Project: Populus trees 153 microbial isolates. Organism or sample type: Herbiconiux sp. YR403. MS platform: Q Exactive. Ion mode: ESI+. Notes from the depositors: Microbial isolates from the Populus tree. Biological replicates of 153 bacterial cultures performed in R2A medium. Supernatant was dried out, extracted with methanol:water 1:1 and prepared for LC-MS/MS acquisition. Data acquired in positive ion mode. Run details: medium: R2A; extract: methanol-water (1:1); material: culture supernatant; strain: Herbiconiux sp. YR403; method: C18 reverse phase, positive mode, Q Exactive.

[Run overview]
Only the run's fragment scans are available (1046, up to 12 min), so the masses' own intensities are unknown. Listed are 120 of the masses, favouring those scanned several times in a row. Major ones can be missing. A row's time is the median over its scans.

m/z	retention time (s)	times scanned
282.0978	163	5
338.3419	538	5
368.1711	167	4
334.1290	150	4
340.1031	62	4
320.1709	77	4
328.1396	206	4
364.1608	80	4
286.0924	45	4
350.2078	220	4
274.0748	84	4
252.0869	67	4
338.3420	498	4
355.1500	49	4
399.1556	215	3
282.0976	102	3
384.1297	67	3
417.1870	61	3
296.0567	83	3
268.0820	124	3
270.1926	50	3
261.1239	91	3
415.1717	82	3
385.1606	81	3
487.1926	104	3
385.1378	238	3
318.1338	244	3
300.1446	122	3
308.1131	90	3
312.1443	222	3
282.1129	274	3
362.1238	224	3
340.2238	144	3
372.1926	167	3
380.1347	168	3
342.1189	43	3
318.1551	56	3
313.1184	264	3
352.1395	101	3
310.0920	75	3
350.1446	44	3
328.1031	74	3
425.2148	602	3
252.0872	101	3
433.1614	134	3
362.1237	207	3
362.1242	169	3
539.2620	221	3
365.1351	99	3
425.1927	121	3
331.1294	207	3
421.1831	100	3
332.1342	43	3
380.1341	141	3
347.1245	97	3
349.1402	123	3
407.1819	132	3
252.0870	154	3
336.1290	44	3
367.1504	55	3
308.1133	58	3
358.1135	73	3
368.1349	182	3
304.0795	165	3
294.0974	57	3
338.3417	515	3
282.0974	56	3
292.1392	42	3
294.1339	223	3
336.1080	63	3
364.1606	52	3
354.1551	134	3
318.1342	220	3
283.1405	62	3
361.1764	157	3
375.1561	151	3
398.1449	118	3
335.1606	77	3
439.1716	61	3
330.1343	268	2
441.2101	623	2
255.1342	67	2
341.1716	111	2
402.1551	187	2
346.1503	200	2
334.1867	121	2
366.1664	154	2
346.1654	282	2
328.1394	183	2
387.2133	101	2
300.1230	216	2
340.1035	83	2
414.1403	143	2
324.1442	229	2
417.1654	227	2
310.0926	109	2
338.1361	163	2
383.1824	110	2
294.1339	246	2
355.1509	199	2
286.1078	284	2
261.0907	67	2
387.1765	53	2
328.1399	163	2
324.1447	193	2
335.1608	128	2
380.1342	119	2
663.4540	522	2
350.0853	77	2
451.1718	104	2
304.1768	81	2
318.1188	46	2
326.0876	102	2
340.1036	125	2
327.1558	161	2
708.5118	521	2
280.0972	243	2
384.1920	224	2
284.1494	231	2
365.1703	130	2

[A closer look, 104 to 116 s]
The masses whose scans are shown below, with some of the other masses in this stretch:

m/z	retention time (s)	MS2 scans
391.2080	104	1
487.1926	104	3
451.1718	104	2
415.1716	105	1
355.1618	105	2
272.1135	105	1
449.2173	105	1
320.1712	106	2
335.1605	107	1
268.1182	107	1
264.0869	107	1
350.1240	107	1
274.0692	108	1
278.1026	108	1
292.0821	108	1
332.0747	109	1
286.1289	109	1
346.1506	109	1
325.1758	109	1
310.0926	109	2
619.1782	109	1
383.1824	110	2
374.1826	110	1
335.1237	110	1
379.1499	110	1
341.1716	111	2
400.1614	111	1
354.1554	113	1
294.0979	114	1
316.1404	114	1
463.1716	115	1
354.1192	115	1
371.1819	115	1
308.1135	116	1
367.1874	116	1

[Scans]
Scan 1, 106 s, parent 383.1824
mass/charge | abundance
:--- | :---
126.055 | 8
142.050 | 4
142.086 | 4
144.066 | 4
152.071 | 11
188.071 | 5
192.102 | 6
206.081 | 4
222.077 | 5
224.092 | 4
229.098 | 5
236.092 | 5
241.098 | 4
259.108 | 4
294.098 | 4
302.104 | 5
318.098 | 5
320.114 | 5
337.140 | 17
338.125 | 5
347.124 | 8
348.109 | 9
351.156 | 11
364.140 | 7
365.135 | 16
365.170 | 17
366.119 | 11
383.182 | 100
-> Best ion formula, uncertain: C19H23N6O3+.
Peaks:
- 383.182 = precursor
- 351.156 = C18H19N6O2+ (loss of CH4O)
- 338.125 = C17H16N5O3+ (loss of C2H7N)
- 320.114 = C17H14N5O2+
- 302.104 = C17H12N5O+
- 294.098 = C15H12N5O2+ (loss of C4H11NO)
- 259.108 = C14H15N2O3+
- 241.098 = C14H13N2O2+
- 236.092 = C13H10N5+
- 229.098 = C13H13N2O2+
- 222.077 = C12H8N5+
- 206.081 = C11H12NO3+
- 192.102 = C11H14NO2+
- 188.071 = C11H10NO2+
- 152.071 = C8H10NO2+
- 144.066 = C6H10NO3+
- 142.086 = C7H12NO2+
- 142.050 = C6H8NO3+

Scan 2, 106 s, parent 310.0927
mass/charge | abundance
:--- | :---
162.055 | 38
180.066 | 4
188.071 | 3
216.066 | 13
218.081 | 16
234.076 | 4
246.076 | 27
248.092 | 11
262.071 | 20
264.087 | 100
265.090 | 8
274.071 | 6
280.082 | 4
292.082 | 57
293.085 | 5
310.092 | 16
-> Composition C14H16NO7+; not identified further.
Peaks:
- 310.092 = precursor
- 292.082 = C14H14NO6+ (loss of H2O)
- 274.071 = C14H12NO5+ (loss of 2 H2O)
- 264.087 = C13H14NO5+ (loss of CH2O2)
- 262.071 = C13H12NO5+ (loss of CH4O2)
- 248.092 = C13H14NO4+ (loss of CH2O3)
- 246.076 = C13H12NO4+ (loss of CH2O2 + H2O)
- 218.081 = C12H12NO3+ (loss of C2H4O4)
- 216.066 = C12H10NO3+ (loss of C2H6O4)
- 162.055 = C9H8NO2+

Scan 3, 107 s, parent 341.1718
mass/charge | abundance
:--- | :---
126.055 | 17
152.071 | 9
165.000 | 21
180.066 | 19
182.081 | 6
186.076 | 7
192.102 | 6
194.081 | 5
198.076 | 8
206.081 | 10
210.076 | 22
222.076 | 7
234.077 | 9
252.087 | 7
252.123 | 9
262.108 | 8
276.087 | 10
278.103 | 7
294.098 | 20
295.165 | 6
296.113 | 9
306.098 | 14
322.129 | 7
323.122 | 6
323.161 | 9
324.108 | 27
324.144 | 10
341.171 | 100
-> C16H25N2O6+; most likely C16H24N2O6 as [M+H]+. No structure assigned. This scan alone may not settle the call.
Structure candidates for C16H24N2O6 [M+H]+, most likely first:
- Miridesap, O=C(O)C1CCCN1C(=O)CCCCC(=O)N1CCCC1C(=O)O: 10%
- not listed: 90%
Peaks:
- 341.171 = precursor
- 324.144 = C16H22NO6+ (loss of NH3)
- 323.161 = C16H23N2O5+ (loss of H2O)
- 296.113 = C14H18NO6+ (loss of C2H7N)
- 295.165 = C15H23N2O4+ (loss of CH2O2)
- 278.103 = C14H16NO5+
- 262.108 = C14H16NO4+
- 252.123 = C13H18NO4+ (loss of C3H7NO2)
- 252.087 = C12H14NO5+ (loss of C4H11NO)
- 222.076 = C11H12NO4+
- 210.076 = C10H12NO4+
- 206.081 = C11H12NO3+
- 198.076 = C9H12NO4+
- 194.081 = C10H12NO3+
- 192.102 = C11H14NO2+
- 186.076 = C8H12NO4+
- 182.081 = C9H12NO3+
- 180.066 = C9H10NO3+
- 152.071 = C8H10NO2+

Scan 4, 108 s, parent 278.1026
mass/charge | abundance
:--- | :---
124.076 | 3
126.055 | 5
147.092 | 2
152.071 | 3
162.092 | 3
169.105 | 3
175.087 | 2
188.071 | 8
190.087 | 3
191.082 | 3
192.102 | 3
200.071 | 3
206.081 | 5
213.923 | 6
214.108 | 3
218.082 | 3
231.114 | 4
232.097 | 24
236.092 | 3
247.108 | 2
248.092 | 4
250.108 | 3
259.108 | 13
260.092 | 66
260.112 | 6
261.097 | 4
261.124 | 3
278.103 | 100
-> Composition C14H16NO5+; not identified further.
Peaks:
- 278.103 = precursor
- 260.092 = C14H14NO4+ (loss of H2O)
- 248.092 = C13H14NO4+ (loss of CH2O)
- 236.092 = C12H14NO4+ (loss of C2H2O)
- 232.097 = C13H14NO3+ (loss of CH2O2)
- 218.082 = C12H12NO3+ (loss of C2H4O2)
- 206.081 = C11H12NO3+ (loss of C3H4O2)
- 192.102 = C11H14NO2+ (loss of C3H2O3)
- 188.071 = C11H10NO2+ (loss of C3H6O3)
- 162.092 = C10H12NO+
- 152.071 = C8H10NO2+

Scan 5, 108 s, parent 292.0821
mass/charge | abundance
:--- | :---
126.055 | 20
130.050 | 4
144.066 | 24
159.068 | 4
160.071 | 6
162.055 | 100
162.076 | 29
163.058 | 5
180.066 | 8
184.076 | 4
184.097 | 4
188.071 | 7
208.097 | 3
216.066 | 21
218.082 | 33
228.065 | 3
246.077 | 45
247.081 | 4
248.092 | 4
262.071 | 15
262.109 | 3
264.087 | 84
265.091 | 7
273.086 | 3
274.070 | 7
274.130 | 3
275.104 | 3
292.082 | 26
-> Composition C14H14NO6+; not identified further.
Peaks:
- 292.082 = precursor
- 274.070 = C14H12NO5+ (loss of H2O)
- 264.087 = C13H14NO5+ (loss of CO)
- 262.071 = C13H12NO5+ (loss of CH2O)
- 248.092 = C13H14NO4+ (loss of CO2)
- 246.077 = C13H12NO4+ (loss of CH2O2)
- 218.082 = C12H12NO3+ (loss of C2H2O3)
- 216.066 = C12H10NO3+ (loss of C2H4O3)
- 188.071 = C11H10NO2+
- 180.066 = C9H10NO3+
- 162.055 = C9H8NO2+
- 144.066 = C6H10NO3+
- 130.050 = C5H8NO3+

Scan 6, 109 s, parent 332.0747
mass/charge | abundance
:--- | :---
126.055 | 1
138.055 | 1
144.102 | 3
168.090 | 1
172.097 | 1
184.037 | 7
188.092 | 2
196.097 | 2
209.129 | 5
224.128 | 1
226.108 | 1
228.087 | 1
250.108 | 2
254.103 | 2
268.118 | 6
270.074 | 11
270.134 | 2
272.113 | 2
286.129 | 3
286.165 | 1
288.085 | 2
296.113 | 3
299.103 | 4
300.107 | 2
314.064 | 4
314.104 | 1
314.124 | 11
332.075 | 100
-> Best ion formula, uncertain: C14H15NNaO7+. Another ion of the same compound would help confirm this.

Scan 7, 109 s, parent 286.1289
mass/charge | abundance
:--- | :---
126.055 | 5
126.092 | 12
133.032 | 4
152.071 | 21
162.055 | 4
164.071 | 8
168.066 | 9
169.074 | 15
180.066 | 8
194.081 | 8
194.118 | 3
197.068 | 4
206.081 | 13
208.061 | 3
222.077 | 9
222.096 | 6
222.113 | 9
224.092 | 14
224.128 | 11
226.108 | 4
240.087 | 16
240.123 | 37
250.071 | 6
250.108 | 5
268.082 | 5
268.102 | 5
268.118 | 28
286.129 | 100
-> Composition C13H20NO6+; not identified further.
Peaks:
- 286.129 = precursor
- 268.118 = C13H18NO5+ (loss of H2O)
- 250.108 = C13H16NO4+ (loss of 2 H2O)
- 240.123 = C12H18NO4+ (loss of CH2O2)
- 240.087 = C11H14NO5+ (loss of C2H6O)
- 226.108 = C11H16NO4+ (loss of C2H4O2)
- 224.128 = C12H18NO3+ (loss of CH2O3)
- 224.092 = C11H14NO4+ (loss of C2H6O2)
- 222.113 = C12H16NO3+ (loss of CH2O2 + H2O)
- 222.077 = C11H12NO4+
- 208.061 = C10H10NO4+
- 206.081 = C11H12NO3+
- 194.118 = C11H16NO2+ (loss of C2H4O4)
- 194.081 = C10H12NO3+ (loss of C3H8O3)
- 180.066 = C9H10NO3+
- 169.074 = C8H11NO3+•
- 168.066 = C8H10NO3+
- 164.071 = C9H10NO2+
- 152.071 = C8H10NO2+
- 126.092 = C7H12NO+

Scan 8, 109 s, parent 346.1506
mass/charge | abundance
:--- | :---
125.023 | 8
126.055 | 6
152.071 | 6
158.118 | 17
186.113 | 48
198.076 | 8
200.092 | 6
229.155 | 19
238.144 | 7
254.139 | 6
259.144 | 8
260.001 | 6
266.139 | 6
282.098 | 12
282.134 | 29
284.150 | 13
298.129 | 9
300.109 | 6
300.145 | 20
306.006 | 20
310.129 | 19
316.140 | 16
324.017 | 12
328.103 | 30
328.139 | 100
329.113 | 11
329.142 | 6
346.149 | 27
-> Mass differences fit H2O to 328.139, 2 H2O to 310.129, CH2O2 to 300.145, CH2O2 + H2O to 282.134. Fragments with one fitting formula: 158.118 C8H16NO2+, 152.071 C8H10NO2+, 125.023 C6H5O3+.

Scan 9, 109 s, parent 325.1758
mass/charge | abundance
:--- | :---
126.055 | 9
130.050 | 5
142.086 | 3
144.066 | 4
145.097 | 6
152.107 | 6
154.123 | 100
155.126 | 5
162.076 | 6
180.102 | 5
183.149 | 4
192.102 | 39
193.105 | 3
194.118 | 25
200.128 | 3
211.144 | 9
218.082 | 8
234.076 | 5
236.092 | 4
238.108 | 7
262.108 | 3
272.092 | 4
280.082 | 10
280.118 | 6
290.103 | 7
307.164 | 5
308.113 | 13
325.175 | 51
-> Best ion formula, uncertain: C16H25N2O5+. Possibly formed in the source.
Peaks:
- 325.175 = precursor
- 307.164 = C16H23N2O4+ (loss of H2O)
- 280.118 = C14H18NO5+ (loss of C2H7N)
- 238.108 = C12H16NO4+ (loss of C4H9NO)
- 236.092 = C12H14NO4+ (loss of C4H11NO)
- 211.144 = C11H19N2O2+
- 194.118 = C11H16NO2+
- 192.102 = C11H14NO2+
- 183.149 = C10H19N2O+
- 180.102 = C10H14NO2+
- 162.076 = C6H12NO4+
- 154.123 = C9H16NO+
- 152.107 = C9H14NO+
- 145.097 = C6H13N2O2+
- 144.066 = C6H10NO3+
- 130.050 = C5H8NO3+

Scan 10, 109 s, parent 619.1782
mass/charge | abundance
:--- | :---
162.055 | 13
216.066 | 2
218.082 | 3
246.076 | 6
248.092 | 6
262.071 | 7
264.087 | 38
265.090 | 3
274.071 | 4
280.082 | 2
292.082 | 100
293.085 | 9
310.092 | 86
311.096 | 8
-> Possibly a dimer of the ion at 310.092.

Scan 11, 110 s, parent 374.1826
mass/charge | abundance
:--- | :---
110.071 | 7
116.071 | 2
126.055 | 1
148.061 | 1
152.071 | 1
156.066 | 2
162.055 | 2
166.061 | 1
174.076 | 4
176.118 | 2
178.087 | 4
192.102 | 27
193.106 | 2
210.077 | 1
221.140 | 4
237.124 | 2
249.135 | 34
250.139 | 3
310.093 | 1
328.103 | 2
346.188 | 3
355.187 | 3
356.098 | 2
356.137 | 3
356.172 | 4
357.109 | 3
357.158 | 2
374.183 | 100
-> Best ion formula, uncertain: C18H24N5O4+.
Peaks:
- 374.183 = precursor
- 356.172 = C18H22N5O3+ (loss of H2O)
- 346.188 = C17H24N5O3+ (loss of CO)
- 249.135 = C12H17N4O2+
- 237.124 = C12H17N2O3+
- 192.102 = C11H14NO2+
- 178.087 = C10H12NO2+
- 176.118 = C10H14N3+
- 174.076 = C7H12NO4+
- 162.055 = C9H8NO2+
- 156.066 = C7H10NO3+
- 152.071 = C8H10NO2+
- 148.061 = C5H10NO4+
- 116.071 = C5H10NO2+
- 110.071 = C5H8N3+

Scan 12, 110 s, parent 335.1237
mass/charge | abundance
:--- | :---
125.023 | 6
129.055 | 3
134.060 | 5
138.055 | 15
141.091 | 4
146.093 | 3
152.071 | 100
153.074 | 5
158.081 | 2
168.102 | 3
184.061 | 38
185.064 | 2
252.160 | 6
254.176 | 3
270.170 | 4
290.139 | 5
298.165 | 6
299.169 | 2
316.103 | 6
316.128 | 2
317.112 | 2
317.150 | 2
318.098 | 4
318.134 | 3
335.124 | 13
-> C16H19N2O6+; most likely C16H18N2O6 as [M+H]+. No structure assigned.
Peaks:
- 335.124 = precursor
- 184.061 = C8H10NO4+
- 152.071 = C8H10NO2+
- 138.055 = C7H8NO2+
- 134.060 = C8H8NO+
- 125.023 = C6H5O3+

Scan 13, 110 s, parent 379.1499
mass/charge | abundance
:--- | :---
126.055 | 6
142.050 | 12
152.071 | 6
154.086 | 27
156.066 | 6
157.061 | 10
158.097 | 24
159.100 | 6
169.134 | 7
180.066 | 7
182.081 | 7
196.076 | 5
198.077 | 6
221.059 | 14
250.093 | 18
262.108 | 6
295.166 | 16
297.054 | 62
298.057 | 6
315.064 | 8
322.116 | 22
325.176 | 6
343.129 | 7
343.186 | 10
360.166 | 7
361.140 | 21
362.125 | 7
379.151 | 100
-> Best ion formula, uncertain: C18H23N2O7+.
Peaks:
- 379.151 = precursor
- 362.125 = C18H20NO7+ (loss of NH3)
- 361.140 = C18H21N2O6+ (loss of H2O)
- 343.129 = C18H19N2O5+ (loss of 2 H2O)
- 322.116 = C15H18N2O6+•
- 295.166 = C15H23N2O4+ (loss of C3O3)
- 262.108 = C14H16NO4+
- 250.093 = C9H16NO7+
- 221.059 = C15H9O2+
- 198.077 = C9H12NO4+
- 196.076 = C13H10NO+
- 182.081 = C9H12NO3+
- 180.066 = C9H10NO3+
- 169.134 = C9H17N2O+
- 158.097 = C11H12N+
- 157.061 = C6H9N2O3+
- 156.066 = C7H10NO3+
- 154.086 = C8H12NO2+
- 152.071 = C8H10NO2+
- 142.050 = C6H8NO3+

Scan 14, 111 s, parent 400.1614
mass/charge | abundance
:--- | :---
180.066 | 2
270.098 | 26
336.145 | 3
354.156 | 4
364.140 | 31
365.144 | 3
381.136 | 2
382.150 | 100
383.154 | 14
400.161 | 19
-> Tentative formulas, best first: C18H26NO9+ 0.76; C19H30NO4S2+ 0.10. The first would be C18H25NO9 as [M+H]+. Under C18H26NO9+: assigned ions: 382.150 C18H24NO8+, 364.140 C18H22NO7+, 270.098 C12H16NO6+. Mass differences fit H2O to 382.150, 2 H2O to 364.140.

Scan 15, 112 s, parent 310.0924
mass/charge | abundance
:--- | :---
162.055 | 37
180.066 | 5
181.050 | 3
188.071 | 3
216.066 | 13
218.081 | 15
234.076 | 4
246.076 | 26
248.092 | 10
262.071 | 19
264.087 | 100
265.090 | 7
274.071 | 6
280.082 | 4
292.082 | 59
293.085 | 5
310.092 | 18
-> Composition C14H16NO7+; not identified further. Likely class: Carboxylic acids and derivatives.
Peaks:
- 310.092 = precursor
- 292.082 = C14H14NO6+ (loss of H2O)
- 274.071 = C14H12NO5+ (loss of 2 H2O)
- 264.087 = C13H14NO5+ (loss of CH2O2)
- 262.071 = C13H12NO5+ (loss of CH4O2)
- 248.092 = C13H14NO4+ (loss of CH2O3)
- 246.076 = C13H12NO4+ (loss of CH2O2 + H2O)
- 234.076 = C12H12NO4+ (loss of C2H4O3)
- 218.081 = C12H12NO3+ (loss of C2H4O4)
- 216.066 = C12H10NO3+ (loss of C2H6O4)
- 180.066 = C9H10NO3+
- 162.055 = C9H8NO2+

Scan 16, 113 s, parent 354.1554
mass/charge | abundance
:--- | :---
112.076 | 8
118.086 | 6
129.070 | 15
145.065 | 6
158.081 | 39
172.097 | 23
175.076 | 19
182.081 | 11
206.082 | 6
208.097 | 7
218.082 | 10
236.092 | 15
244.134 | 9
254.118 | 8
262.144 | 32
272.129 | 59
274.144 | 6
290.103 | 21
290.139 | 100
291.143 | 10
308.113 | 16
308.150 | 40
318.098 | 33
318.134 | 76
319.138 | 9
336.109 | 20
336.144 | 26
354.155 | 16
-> C17H24NO7+; most likely C17H23NO7 as [M+H]+. No structure assigned.
Peaks:
- 354.155 = precursor
- 336.144 = C17H22NO6+ (loss of H2O)
- 318.134 = C17H20NO5+ (loss of 2 H2O)
- 308.150 = C16H22NO5+ (loss of CH2O2)
- 308.113 = C15H18NO6+ (loss of C2H6O)
- 290.139 = C16H20NO4+ (loss of CH2O2 + H2O)
- 290.103 = C15H16NO5+
- 274.144 = C16H20NO3+ (loss of CH4O4)
- 272.129 = C16H18NO3+
- 262.144 = C15H20NO3+ (loss of C2H4O4)
- 254.118 = C16H16NO2+
- 244.134 = C15H18NO2+
- 236.092 = C12H14NO4+
- 218.082 = C12H12NO3+
- 208.097 = C11H14NO3+
- 206.082 = C11H12NO3+
- 182.081 = C9H12NO3+
- 175.076 = C11H11O2+
- 172.097 = C8H14NO3+
- 158.081 = C7H12NO3+
- 145.065 = C10H9O+
- 129.070 = C10H9+
- 118.086 = C5H12NO2+
- 112.076 = C6H10NO+

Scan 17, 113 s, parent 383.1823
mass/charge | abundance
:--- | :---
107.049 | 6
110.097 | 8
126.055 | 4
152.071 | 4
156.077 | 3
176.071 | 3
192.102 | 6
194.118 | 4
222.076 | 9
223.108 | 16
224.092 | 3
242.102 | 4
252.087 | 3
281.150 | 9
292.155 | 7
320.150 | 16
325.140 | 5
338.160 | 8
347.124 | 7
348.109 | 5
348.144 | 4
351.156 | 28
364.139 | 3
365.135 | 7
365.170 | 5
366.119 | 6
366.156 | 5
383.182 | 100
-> Tentative formulas, best first: C18H27N2O7+ 0.44. Mass differences fit NH3 to 366.156, CH4O to 351.156, H2O + NH3 to 348.144, CH3NO to 338.160. Fragments with one fitting formula: 156.077 C6H10N3O2+, 152.071 C8H10NO2+, 110.097 C7H12N+, 107.049 C7H7O+.

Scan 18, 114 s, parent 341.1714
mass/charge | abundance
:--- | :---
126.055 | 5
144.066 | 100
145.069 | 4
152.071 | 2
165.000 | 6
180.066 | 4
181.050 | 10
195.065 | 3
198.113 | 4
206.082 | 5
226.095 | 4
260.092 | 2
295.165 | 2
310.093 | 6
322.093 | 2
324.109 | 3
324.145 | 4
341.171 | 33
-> C16H25N2O6+; most likely C16H24N2O6 as [M+H]+. No structure assigned.
Peaks:
- 341.171 = precursor
- 206.082 = C11H12NO3+
- 198.113 = C10H16NO3+
- 181.050 = C9H9O4+
- 180.066 = C9H10NO3+
- 144.066 = C6H10NO3+

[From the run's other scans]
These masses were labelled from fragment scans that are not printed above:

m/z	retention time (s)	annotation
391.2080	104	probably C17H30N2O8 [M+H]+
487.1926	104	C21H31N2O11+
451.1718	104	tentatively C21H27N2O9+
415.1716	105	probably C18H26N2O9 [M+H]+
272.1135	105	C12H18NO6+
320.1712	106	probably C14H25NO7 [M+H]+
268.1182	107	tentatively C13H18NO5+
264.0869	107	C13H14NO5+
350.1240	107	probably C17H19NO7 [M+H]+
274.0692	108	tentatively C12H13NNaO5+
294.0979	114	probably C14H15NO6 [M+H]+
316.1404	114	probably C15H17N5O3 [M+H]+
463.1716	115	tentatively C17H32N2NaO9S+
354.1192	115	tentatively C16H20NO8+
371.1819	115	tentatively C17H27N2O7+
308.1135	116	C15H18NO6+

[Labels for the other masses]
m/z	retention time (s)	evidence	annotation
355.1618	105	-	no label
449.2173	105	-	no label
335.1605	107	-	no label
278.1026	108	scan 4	C14H16NO5+
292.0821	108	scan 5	C14H14NO6+
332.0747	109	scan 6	tentatively C14H15NNaO7+
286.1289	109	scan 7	C13H20NO6+
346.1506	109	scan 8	no label
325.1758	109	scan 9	tentatively C16H25N2O5+
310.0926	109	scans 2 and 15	C14H16NO7+
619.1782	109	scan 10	no label
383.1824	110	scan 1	tentatively C19H23N6O3+
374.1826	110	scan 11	tentatively C18H24N5O4+
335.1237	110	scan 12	probably C16H18N2O6 [M+H]+
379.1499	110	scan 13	tentatively C18H23N2O7+
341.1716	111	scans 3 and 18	probably C16H24N2O6 [M+H]+
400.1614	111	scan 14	no label
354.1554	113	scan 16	probably C17H23NO7 [M+H]+
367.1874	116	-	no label